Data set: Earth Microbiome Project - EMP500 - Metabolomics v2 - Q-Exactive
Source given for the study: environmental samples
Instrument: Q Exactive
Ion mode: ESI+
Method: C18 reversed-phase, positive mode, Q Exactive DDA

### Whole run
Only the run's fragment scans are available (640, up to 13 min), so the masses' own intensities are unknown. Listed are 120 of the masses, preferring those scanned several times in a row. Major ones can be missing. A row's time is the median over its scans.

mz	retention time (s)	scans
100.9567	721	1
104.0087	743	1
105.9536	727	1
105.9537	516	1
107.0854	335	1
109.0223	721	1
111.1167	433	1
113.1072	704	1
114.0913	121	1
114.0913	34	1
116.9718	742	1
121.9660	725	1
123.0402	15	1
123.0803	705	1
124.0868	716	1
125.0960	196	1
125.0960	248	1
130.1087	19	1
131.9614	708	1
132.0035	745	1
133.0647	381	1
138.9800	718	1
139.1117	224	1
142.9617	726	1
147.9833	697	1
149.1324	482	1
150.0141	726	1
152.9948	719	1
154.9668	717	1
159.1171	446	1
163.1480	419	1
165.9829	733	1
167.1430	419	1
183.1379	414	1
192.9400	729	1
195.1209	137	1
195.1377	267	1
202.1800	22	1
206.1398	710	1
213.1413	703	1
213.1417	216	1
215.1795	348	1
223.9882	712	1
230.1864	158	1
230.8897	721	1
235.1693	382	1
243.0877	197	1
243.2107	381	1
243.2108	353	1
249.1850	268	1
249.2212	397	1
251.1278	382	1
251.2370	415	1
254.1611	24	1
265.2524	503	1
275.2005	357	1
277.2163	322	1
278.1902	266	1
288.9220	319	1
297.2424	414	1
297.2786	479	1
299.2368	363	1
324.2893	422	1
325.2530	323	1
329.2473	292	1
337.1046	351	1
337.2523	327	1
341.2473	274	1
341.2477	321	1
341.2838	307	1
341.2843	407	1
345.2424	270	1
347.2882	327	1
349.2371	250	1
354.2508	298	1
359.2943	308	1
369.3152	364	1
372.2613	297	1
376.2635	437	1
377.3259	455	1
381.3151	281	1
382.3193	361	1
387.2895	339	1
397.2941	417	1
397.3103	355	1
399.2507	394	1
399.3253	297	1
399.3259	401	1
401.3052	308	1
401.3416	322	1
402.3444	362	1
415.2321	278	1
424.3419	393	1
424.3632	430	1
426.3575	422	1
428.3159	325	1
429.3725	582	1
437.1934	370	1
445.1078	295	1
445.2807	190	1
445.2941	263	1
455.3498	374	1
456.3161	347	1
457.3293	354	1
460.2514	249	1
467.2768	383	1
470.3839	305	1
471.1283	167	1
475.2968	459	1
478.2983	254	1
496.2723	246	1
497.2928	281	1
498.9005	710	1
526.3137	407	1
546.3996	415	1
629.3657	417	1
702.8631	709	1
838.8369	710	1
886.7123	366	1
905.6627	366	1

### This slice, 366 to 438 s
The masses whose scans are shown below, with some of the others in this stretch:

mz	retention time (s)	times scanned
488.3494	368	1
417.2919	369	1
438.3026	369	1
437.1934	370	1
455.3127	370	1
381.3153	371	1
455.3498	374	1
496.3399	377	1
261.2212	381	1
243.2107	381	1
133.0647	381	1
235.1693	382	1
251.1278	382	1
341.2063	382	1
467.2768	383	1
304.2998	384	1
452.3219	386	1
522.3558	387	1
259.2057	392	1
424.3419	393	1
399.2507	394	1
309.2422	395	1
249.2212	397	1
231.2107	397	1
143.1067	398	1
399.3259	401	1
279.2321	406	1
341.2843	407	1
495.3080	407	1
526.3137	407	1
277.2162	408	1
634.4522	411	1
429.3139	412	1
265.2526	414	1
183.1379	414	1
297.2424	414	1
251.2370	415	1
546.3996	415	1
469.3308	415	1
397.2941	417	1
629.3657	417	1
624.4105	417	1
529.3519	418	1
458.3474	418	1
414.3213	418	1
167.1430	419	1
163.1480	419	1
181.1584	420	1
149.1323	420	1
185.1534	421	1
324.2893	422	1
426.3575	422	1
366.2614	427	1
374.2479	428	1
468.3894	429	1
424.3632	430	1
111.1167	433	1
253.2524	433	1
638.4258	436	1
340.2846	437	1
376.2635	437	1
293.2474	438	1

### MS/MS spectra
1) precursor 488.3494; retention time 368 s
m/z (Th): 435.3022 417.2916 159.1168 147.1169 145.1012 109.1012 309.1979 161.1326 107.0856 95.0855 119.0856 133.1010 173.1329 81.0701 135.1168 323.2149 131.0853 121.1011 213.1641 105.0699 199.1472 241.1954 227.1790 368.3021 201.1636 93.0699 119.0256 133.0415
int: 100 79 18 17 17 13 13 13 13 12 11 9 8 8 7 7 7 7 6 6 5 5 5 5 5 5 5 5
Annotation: Candidate ion formulas, none certain: C26H51NO5P+ 0.35. Fragments with one fitting formula: 161.1326 C12H17+, 159.1168 C12H15+, 147.1169 C11H15+, 145.1012 C11H13+, 135.1168 C10H15+, 133.1010 C10H13+, 131.0853 C10H11+, 121.1011 C9H13+, 119.0856 C9H11+, 109.1012 C8H13+, 107.0856 C8H11+, 105.0699 C8H9+, 95.0855 C7H11+, 93.0699 C7H9+, 81.0701 C6H9+.

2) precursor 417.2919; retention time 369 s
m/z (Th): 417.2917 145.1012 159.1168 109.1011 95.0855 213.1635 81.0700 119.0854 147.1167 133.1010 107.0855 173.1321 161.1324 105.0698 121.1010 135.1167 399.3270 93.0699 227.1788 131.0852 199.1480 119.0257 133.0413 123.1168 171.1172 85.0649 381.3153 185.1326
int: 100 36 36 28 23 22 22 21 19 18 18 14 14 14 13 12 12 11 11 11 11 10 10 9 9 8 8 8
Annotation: Candidate ion formulas, none certain: C27H42ClO+ 0.24. Losses from the precursor: HCl to 381.3153. Fragments with one fitting formula: 173.1321 C13H17+, 171.1172 C13H15+, 161.1324 C12H17+, 159.1168 C12H15+, 147.1167 C11H15+, 145.1012 C11H13+, 135.1167 C10H15+, 133.1010 C10H13+, 131.0852 C10H11+, 123.1168 C9H15+, 121.1010 C9H13+, 119.0854 C9H11+, 109.1011 C8H13+, 107.0855 C8H11+, 105.0698 C8H9+, 95.0855 C7H11+, 93.0699 C7H9+, 85.0649 C5H9O+, 81.0700 C6H9+.

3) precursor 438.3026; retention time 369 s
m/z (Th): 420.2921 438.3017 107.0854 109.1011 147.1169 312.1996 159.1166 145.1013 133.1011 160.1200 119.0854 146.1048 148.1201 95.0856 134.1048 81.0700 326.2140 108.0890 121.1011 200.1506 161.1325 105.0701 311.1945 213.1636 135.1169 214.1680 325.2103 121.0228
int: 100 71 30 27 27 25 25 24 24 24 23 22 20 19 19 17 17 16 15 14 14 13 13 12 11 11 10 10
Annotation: Candidate ion formulas, none certain: C25H44NO3S+ 0.39. Losses from the precursor: H2O to 420.2921. Fragments with one fitting formula: 161.1325 C12H17+, 159.1166 C12H15+, 147.1169 C11H15+, 145.1013 C11H13+, 135.1169 C10H15+, 133.1011 C10H13+, 121.1011 C9H13+, 119.0854 C9H11+, 109.1011 C8H13+, 107.0854 C8H11+, 105.0701 C8H9+, 95.0856 C7H11+, 81.0700 C6H9+.

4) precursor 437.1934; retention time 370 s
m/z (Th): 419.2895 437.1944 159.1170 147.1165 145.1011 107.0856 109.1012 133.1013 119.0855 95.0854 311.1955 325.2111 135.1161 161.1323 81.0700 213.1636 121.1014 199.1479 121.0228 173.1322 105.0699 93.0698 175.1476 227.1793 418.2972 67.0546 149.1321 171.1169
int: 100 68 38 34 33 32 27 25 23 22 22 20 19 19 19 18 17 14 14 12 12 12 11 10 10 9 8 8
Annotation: Likely formula C21H34O7 ([M+K]+, ion C21H34KO7+). A better scan would help confirm this. Estimated probability 0.75.
Peak formulas, by exact mass:
  437.1944: precursor
  227.1793: C17H23+
  213.1636: C16H21+
  199.1479: C15H19+
  175.1476: C13H19+
  173.1322: C13H17+
  171.1169: C13H15+
  161.1323: C12H17+
  159.1170: C12H15+
  149.1321: C11H17+
  147.1165: C11H15+
  145.1011: C11H13+
  135.1161: C10H15+
  133.1013: C10H13+
  121.1014: C9H13+
  119.0855: C9H11+
  109.1012: C8H13+
  107.0856: C8H11+
  105.0699: C8H9+
  95.0854: C7H11+
  93.0698: C7H9+
  81.0700: C6H9+
  67.0546: C5H7+

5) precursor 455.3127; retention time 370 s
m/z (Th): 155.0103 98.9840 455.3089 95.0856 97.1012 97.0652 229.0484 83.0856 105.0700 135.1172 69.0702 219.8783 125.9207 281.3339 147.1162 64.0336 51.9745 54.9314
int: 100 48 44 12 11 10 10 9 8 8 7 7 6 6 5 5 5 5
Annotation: Tentative composition C27H44NaO4+. This ion alone may not settle the call. Estimated probability 0.82.
Peak formulas, by exact mass:
  455.3089: precursor
  147.1162: C11H15+
  135.1172: C10H15+
  105.0700: C8H9+
  97.1012: C7H13+
  97.0652: C6H9O+
  95.0856: C7H11+
  83.0856: C6H11+
  69.0702: C5H9+

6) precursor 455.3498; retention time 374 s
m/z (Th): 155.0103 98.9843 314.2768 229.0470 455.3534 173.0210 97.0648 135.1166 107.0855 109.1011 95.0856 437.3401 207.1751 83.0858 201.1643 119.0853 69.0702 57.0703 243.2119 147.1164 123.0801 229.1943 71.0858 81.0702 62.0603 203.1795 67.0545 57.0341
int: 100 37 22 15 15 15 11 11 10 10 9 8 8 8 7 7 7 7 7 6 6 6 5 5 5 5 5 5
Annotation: Candidate ion formulas, none certain: C28H48NaO3+ 0.11. Fragments with one fitting formula: 147.1164 C11H15+, 135.1166 C10H15+, 123.0801 C8H11O+, 119.0853 C9H11+, 109.1011 C8H13+, 107.0855 C8H11+, 97.0648 C6H9O+, 95.0856 C7H11+, 83.0858 C6H11+, 81.0702 C6H9+, 71.0858 C5H11+, 69.0702 C5H9+, 67.0545 C5H7+, 62.0603 C2H8NO+, 57.0703 C4H9+.

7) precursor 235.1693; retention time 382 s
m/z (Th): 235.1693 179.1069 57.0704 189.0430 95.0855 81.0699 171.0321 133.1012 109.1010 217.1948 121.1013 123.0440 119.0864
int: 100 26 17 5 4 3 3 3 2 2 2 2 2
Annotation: Likely 3,5-Ditert-butyl-4-hydroxybenzaldehyde, CC(C)(C)c1cc(C=O)cc(C(C)(C)C)c1O (C15H22O2, [M+H]+). Estimated probability 0.84.
Chance of each structure for C15H22O2 [M+H]+:
  3,5-Ditert-butyl-4-hydroxybenzaldehyde, CC(C)(C)c1cc(C=O)cc(C(C)(C)C)c1O: 84%
  3,5-Di-tert-butylsalicylaldehyde, CC(C)(C)c1cc(C=O)c(O)c(C(C)(C)C)c1: 6%
  not listed: 10%
Peak formulas, by exact mass:
  235.1693: precursor
  179.1069: C11H15O2+ loss of C4H8
  133.1012: C10H13+
  123.0440: C7H7O2+
  121.1013: C9H13+
  119.0864: C9H11+
  109.1010: C8H13+
  95.0855: C7H11+
  81.0699: C6H9+
  57.0704: C4H9+

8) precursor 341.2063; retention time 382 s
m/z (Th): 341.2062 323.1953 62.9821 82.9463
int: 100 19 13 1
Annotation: Tentative composition C17H29N2O5+. A better scan would help confirm this.

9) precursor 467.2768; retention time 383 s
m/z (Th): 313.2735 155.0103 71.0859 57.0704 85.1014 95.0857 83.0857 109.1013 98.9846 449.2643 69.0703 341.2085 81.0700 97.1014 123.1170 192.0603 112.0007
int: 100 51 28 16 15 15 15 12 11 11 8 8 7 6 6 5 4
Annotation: Tentative composition C22H44O8P+. Estimated probability 0.68. Likely class: Glycerophospholipids.
Peak formulas, by exact mass:
  341.2085: C15H34O6P+
  313.2735: C19H37O3+
  155.0103: C3H8O5P+
  123.1170: C9H15+
  109.1013: C8H13+
  98.9846: H4O4P+
  97.1014: C7H13+
  95.0857: C7H11+
  85.1014: C6H13+
  83.0857: C6H11+
  81.0700: C6H9+
  71.0859: C5H11+
  69.0703: C5H9+
  57.0704: C4H9+

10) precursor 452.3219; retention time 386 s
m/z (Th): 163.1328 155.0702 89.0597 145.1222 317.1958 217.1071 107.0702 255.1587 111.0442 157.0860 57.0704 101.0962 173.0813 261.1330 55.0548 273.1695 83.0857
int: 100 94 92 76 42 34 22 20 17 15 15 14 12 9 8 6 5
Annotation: Likely Bis[2-(2-butoxyethoxy)ethyl] hexandioate, CCCCOCCOCCOC(=O)CCCCC(=O)OCCOCCOCCCC (C22H42O8, [M+NH4]+). Estimated probability 0.71.
Chance of each structure for C22H42O8 [M+NH4]+:
  Bis[2-(2-butoxyethoxy)ethyl] hexandioate, CCCCOCCOCCOC(=O)CCCCC(=O)OCCOCCOCCCC: 71%
  bis[2-(2-butoxyethoxy)ethyl] 2-propylpropanedioate, CCCCOCCOCCOC(=O)C(CCC)C(=O)OCCOCCOCCCC: 3%
  not listed: 26%
Peak formulas, by exact mass:
  217.1071: C10H17O5+
  173.0813: C8H13O4+
  163.1328: C8H19O3+
  157.0860: C8H13O3+
  155.0702: C8H11O3+
  145.1222: C8H17O2+
  111.0442: C6H7O2+
  107.0702: C4H11O3+
  101.0962: C6H13O+
  89.0597: C4H9O2+
  83.0857: C6H11+
  57.0704: C4H9+
  55.0548: C4H7+

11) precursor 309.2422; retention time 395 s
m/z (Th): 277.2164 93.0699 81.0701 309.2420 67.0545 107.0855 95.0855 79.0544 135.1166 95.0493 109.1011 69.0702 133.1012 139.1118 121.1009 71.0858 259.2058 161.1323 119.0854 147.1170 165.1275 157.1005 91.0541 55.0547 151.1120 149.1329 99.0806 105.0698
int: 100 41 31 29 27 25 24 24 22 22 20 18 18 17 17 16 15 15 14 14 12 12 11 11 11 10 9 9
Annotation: Tentatively the lipid FA 18:3;O methyl ester (C19H32O3, [M+H]+). Estimated probability 0.63.
Peak formulas, by exact mass:
  309.2420: precursor
  277.2164: C18H29O2+ loss of CH4O
  259.2058: C18H27O+
  165.1275: C11H17O+
  161.1323: C12H17+
  157.1005: C12H13+
  151.1120: C10H15O+
  149.1329: C11H17+
  147.1170: C11H15+
  139.1118: C9H15O+
  135.1166: C10H15+
  133.1012: C10H13+
  121.1009: C9H13+
  119.0854: C9H11+
  109.1011: C8H13+
  107.0855: C8H11+
  105.0698: C8H9+
  99.0806: C6H11O+
  95.0855: C7H11+
  95.0493: C6H7O+
  93.0699: C7H9+
  91.0541: C7H7+
  81.0701: C6H9+
  79.0544: C6H7+
  71.0858: C5H11+
  69.0702: C5H9+
  67.0545: C5H7+
  55.0547: C4H7+

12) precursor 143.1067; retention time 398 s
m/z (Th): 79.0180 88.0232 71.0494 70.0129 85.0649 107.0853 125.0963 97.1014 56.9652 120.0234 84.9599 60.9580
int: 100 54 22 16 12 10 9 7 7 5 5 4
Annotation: Likely formula C8H14O2 ([M+H]+, ion C8H15O2+). Some main peaks are unassigned, so the spectrum may be mixed.

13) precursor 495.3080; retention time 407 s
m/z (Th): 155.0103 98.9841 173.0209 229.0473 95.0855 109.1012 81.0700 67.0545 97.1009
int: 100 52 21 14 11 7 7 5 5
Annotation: Likely formula C24H47O8P ([M+H]+, ion C24H48O8P+). Estimated probability 0.99.
Peak formulas, by exact mass:
  229.0473: C6H14O7P+
  173.0209: C3H10O6P+
  155.0103: C3H8O5P+
  109.1012: C8H13+
  98.9841: H4O4P+
  97.1009: C7H13+
  95.0855: C7H11+
  81.0700: C6H9+
  67.0545: C5H7+

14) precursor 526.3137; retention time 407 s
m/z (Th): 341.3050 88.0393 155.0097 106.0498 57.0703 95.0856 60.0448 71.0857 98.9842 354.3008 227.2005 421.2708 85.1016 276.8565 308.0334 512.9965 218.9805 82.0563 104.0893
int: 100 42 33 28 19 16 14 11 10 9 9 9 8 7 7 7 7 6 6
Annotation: Tentatively the lipid LPS 18:0 (C24H48NO9P, [M+H]+). Estimated probability 0.67.
Peak formulas, by exact mass:
  421.2708: C21H42O6P+
  354.3008: C21H40NO3+
  341.3050: C21H41O3+
  227.2005: C14H27O2+
  155.0097: C3H8O5P+
  106.0498: C3H8NO3+
  98.9842: H4O4P+
  95.0856: C7H11+
  88.0393: C3H6NO2+
  85.1016: C6H13+
  71.0857: C5H11+
  60.0448: C2H6NO+
  57.0703: C4H9+

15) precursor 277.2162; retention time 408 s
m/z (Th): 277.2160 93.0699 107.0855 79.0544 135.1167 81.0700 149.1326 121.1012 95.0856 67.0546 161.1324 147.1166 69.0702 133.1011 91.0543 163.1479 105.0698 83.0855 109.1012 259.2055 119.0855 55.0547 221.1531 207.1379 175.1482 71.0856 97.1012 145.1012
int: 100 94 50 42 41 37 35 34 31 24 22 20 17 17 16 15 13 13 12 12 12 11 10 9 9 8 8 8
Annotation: The ion is C18H29O2+. Estimated probability 1.00.
Peak formulas, by exact mass:
  277.2160: precursor
  259.2055: C18H27O+ loss of H2O
  221.1531: C14H21O2+ loss of C4H8
  207.1379: C13H19O2+ loss of C5H10
  175.1482: C13H19+
  163.1479: C12H19+
  161.1324: C12H17+
  149.1326: C11H17+
  147.1166: C11H15+
  145.1012: C11H13+
  135.1167: C10H15+
  133.1011: C10H13+
  121.1012: C9H13+
  119.0855: C9H11+
  109.1012: C8H13+
  107.0855: C8H11+
  105.0698: C8H9+
  97.1012: C7H13+
  95.0856: C7H11+
  93.0699: C7H9+
  91.0543: C7H7+
  83.0855: C6H11+
  81.0700: C6H9+
  79.0544: C6H7+
  71.0856: C5H11+
  69.0702: C5H9+
  67.0546: C5H7+
  55.0547: C4H7+

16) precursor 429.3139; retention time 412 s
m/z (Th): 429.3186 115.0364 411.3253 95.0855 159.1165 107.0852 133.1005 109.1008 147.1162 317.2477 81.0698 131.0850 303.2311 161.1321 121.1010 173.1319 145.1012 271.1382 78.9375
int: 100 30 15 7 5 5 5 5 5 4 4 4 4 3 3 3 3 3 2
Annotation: Fragments with one fitting formula: 173.1319 C13H17+, 161.1321 C12H17+, 159.1165 C12H15+, 145.1012 C11H13+, 131.0850 C10H11+, 121.1010 C9H13+, 109.1008 C8H13+, 107.0852 C8H11+, 95.0855 C7H11+, 81.0698 C6H9+.

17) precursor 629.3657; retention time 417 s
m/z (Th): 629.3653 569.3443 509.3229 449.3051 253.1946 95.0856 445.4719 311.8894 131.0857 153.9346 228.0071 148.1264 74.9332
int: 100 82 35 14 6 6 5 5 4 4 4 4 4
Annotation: Likely formula C34H54O9 ([M+Na]+, ion C34H54NaO9+). Estimated probability 0.99.
Chance of each structure for C34H54O9 [M+Na]+:
  CC(=O)OCCC(CCC(C)C1CCC2C3C(OC(C)=O)CC4CC(OC(C)=O)CCC4(C)C3CC(O)C12C)OC(C)=O: 32%
  not listed: 68%
Peak formulas, by exact mass:
  629.3653: precursor
  569.3443: C32H50NaO7+ loss of C2H4O2
  509.3229: C30H46NaO5+
  253.1946: C19H25+
  131.0857: C10H11+
  95.0856: C7H11+

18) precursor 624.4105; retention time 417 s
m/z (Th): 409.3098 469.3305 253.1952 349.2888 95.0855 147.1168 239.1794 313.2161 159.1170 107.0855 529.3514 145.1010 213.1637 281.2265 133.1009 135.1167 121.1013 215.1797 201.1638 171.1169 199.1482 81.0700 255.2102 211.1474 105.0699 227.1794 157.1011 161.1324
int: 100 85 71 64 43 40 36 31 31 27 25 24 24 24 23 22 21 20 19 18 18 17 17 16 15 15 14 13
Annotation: Comes out with scan 17, and together they fit one molecule, C34H54O9, as [M+Na]+ there and [M+NH4]+ here. That would make the ion C34H58NO9+.
Peak formulas, by exact mass:
  529.3514: C32H49O6+
  313.2161: C21H29O2+
  281.2265: C21H29+
  255.2102: C19H27+
  253.1952: C19H25+
  239.1794: C18H23+
  227.1794: C17H23+
  215.1797: C16H23+
  213.1637: C16H21+
  211.1474: C16H19+
  201.1638: C15H21+
  199.1482: C15H19+
  171.1169: C13H15+
  161.1324: C12H17+
  159.1170: C12H15+
  157.1011: C12H13+
  147.1168: C11H15+
  145.1010: C11H13+
  135.1167: C10H15+
  133.1009: C10H13+
  121.1013: C9H13+
  107.0855: C8H11+
  105.0699: C8H9+
  95.0855: C7H11+
  81.0700: C6H9+

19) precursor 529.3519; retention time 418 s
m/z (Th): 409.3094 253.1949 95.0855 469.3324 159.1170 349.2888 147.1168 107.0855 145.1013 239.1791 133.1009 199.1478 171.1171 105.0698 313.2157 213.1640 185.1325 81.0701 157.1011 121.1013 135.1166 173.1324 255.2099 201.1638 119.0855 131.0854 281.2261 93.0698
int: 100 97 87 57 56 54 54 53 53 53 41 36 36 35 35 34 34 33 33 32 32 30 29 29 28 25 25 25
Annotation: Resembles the [M+H-H2O]+ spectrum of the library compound (CC(=O)OC1CCC2(C)C(C1)CC(OC(C)=O)C1C2CC(O)C2(C)C(C(C)CCCC3COC3)CCC12, m/z 501.3575); the precursor differs by +CO. Ion formula C32H49O6+. The formula is firmer than the structure.
Peak formulas, by exact mass:
  469.3324: C30H45O4+ loss of C2H4O2
  409.3094: C28H41O2+
  313.2157: C21H29O2+
  255.2099: C19H27+
  253.1949: C19H25+
  239.1791: C18H23+
  213.1640: C16H21+
  201.1638: C15H21+
  199.1478: C15H19+
  185.1325: C14H17+
  173.1324: C13H17+
  171.1171: C13H15+
  159.1170: C12H15+
  157.1011: C12H13+
  147.1168: C11H15+
  145.1013: C11H13+
  135.1166: C10H15+
  133.1009: C10H13+
  131.0854: C10H11+
  121.1013: C9H13+
  119.0855: C9H11+
  107.0855: C8H11+
  105.0698: C8H9+
  95.0855: C7H11+

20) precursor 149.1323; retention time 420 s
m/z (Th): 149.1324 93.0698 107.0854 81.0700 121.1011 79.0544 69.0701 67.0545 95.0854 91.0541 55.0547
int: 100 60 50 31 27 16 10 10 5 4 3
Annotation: The ion is C11H17+. May be an in-source fragment. Estimated probability 1.00.
Peak formulas, by exact mass:
  149.1324: precursor
  121.1011: C9H13+ loss of C2H4
  107.0854: C8H11+ loss of C3H6
  95.0854: C7H11+ loss of C4H6
  93.0698: C7H9+ loss of C4H8
  91.0541: C7H7+ loss of C4H10
  81.0700: C6H9+ loss of C5H8
  79.0544: C6H7+ loss of C5H10
  69.0701: C5H9+ loss of C6H8
  67.0545: C5H7+ loss of C6H10
  55.0547: C4H7+ loss of C7H10

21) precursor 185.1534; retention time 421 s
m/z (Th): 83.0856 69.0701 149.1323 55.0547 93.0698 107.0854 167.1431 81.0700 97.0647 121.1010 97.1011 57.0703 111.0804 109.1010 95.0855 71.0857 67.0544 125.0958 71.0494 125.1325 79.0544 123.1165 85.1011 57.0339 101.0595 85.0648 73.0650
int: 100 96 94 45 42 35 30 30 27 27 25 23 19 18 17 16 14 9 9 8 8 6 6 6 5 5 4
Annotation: [M+H]+ of C11H20O2; probably delta-Undecalactone, CCCCCCC1CCCC(=O)O1 or a near isomer. Estimated probability 0.80.
Chance of each structure:
  delta-Undecalactone, CCCCCCC1CCCC(=O)O1 as [M+H]+: 25%
  11-hydroxyundecanoic acid, O=C(O)CCCCCCCCCCO as [M+H-H2O]+: 6%
  CCCCCCC1(C)CCC(=O)O1 as [M+H]+: 4%
  not listed: 65%
Peak formulas, by exact mass:
  167.1431: C11H19O+ loss of H2O
  149.1323: C11H17+ loss of 2 H2O
  125.1325: C9H17+ loss of C2H4O2
  125.0958: C8H13O+ loss of C3H8O
  123.1165: C9H15+ loss of C2H6O2
  121.1010: C9H13+
  111.0804: C7H11O+ loss of C4H10O
  109.1010: C8H13+ loss of C3H8O2
  107.0854: C8H11+
  101.0595: C5H9O2+ loss of C6H12
  97.1011: C7H13+ loss of C4H8O2
  97.0647: C6H9O+ loss of C5H12O
  95.0855: C7H11+ loss of C4H10O2
  93.0698: C7H9+
  85.1011: C6H13+
  85.0648: C5H9O+
  83.0856: C6H11+
  81.0700: C6H9+
  79.0544: C6H7+
  73.0650: C4H9O+
  71.0857: C5H11+
  71.0494: C4H7O+
  69.0701: C5H9+
  67.0544: C5H7+
  57.0703: C4H9+
  57.0339: C3H5O+
  55.0547: C4H7+

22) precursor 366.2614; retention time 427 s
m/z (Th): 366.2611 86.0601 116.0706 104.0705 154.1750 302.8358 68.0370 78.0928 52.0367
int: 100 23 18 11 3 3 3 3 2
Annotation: The ion is C19H37NNaO4+. This ion alone may not settle the call. Estimated probability 0.97.
Peak formulas, by exact mass:
  366.2611: precursor
  116.0706: C5H10NO2+
  104.0705: C4H10NO2+
  86.0601: C4H8NO+

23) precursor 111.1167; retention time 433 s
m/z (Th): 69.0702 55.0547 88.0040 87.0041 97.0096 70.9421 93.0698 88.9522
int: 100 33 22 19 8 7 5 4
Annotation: The ion is C8H15+. Estimated probability 0.99.
Peak formulas, by exact mass:
  69.0702: C5H9+ loss of C3H6
  55.0547: C4H7+ loss of C4H8

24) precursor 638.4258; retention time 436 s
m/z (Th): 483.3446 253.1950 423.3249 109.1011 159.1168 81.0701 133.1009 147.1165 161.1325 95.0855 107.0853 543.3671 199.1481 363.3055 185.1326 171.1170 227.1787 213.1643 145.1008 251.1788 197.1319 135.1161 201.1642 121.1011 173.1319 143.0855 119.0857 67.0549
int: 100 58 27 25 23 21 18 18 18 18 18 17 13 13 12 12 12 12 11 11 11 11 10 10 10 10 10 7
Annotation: The ion is C35H60NO9+. Estimated probability 1.00. Likely class: Steroids and steroid derivatives.
Peak formulas, by exact mass:
  543.3671: C33H51O6+
  253.1950: C19H25+
  251.1788: C19H23+
  227.1787: C17H23+
  213.1643: C16H21+
  201.1642: C15H21+
  199.1481: C15H19+
  197.1319: C15H17+
  185.1326: C14H17+
  173.1319: C13H17+
  171.1170: C13H15+
  161.1325: C12H17+
  159.1168: C12H15+
  147.1165: C11H15+
  145.1008: C11H13+
  143.0855: C11H11+
  135.1161: C10H15+
  133.1009: C10H13+
  121.1011: C9H13+
  119.0857: C9H11+
  109.1011: C8H13+
  107.0853: C8H11+
  95.0855: C7H11+
  81.0701: C6H9+
  67.0549: C5H7+

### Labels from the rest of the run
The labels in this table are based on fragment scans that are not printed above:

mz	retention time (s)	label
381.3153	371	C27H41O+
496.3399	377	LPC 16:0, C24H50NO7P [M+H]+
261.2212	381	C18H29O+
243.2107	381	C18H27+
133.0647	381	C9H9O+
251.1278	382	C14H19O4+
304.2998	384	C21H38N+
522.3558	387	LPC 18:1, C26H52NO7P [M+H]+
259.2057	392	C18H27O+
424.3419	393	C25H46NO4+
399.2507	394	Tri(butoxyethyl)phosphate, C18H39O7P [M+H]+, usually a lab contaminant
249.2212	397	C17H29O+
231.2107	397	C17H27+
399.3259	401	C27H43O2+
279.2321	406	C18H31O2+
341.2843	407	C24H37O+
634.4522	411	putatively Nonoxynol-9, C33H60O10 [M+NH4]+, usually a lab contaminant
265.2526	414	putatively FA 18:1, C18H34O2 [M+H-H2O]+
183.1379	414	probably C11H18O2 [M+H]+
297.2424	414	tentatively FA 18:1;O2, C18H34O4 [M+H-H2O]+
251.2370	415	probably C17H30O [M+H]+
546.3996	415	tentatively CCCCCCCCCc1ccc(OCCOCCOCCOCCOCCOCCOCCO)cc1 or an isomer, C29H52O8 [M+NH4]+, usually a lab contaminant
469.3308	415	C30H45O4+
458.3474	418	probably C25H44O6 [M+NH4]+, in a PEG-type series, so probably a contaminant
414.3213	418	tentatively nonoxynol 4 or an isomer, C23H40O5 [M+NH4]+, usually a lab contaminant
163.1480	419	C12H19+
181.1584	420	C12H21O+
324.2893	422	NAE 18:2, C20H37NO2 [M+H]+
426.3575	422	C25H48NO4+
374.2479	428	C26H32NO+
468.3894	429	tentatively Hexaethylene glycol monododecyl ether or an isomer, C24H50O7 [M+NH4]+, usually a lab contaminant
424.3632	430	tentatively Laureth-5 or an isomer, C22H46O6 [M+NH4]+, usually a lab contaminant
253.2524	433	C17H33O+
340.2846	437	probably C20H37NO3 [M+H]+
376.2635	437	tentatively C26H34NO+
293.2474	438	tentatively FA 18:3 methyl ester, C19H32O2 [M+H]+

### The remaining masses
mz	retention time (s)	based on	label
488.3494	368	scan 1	unlabelled
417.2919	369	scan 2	unlabelled
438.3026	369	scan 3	unlabelled
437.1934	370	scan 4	probably C21H34O7 [M+K]+
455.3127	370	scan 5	tentatively C27H44NaO4+
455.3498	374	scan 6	unlabelled
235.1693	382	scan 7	likely 3,5-Ditert-butyl-4-hydroxybenzaldehyde, C15H22O2 [M+H]+, usually a lab contaminant
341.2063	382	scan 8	tentatively C17H29N2O5+
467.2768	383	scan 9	tentatively C22H44O8P+
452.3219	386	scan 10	likely Bis[2-(2-butoxyethoxy)ethyl] hexandioate, C22H42O8 [M+NH4]+, usually a lab contaminant
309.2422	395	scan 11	tentatively FA 18:3;O methyl ester, C19H32O3 [M+H]+
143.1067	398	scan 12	probably C8H14O2 [M+H]+ (the spectrum may be mixed)
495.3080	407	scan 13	probably C24H47O8P [M+H]+
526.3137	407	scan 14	tentatively LPS 18:0, C24H48NO9P [M+H]+
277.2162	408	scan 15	C18H29O2+
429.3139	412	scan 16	unlabelled
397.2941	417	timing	probably [M+H]+ of the molecule that gives 414.3213 (tentatively nonoxynol 4 or an isomer), usually a lab contaminant
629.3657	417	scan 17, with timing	probably [M+Na]+ of the molecule that gives 624.4105 (C34H54O9)
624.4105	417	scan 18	probably C34H54O9 [M+NH4]+
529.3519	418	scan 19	C32H49O6+
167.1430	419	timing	probably [M+H-H2O]+ of the molecule that gives 185.1534 (likely delta-Undecalactone or an isomer)
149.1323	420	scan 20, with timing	probably [M+H-2H2O]+ of the molecule that gives 185.1534 (likely delta-Undecalactone or an isomer)
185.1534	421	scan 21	likely delta-Undecalactone or an isomer, C11H20O2 [M+H]+
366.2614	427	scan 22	probably C19H37NNaO4+
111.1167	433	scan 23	C8H15+
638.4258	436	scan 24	C35H60NO9+

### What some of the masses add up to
- At 417 s, 2 masses probably come from one molecule, C34H54O9: 624.4105 [M+NH4]+ and 629.3657 [M+Na]+.
- At 418 s, 2 masses probably come from one molecule, tentatively nonoxynol 4 or an isomer (C23H40O5), usually a lab contaminant: 414.3213 [M+NH4]+ and 397.2941 [M+H]+.
- At 421 s, 3 masses probably come from one molecule, likely delta-Undecalactone or an isomer (C11H20O2): 185.1534 [M+H]+, 167.1430 [M+H-H2O]+ and 149.1323 [M+H-2H2O]+.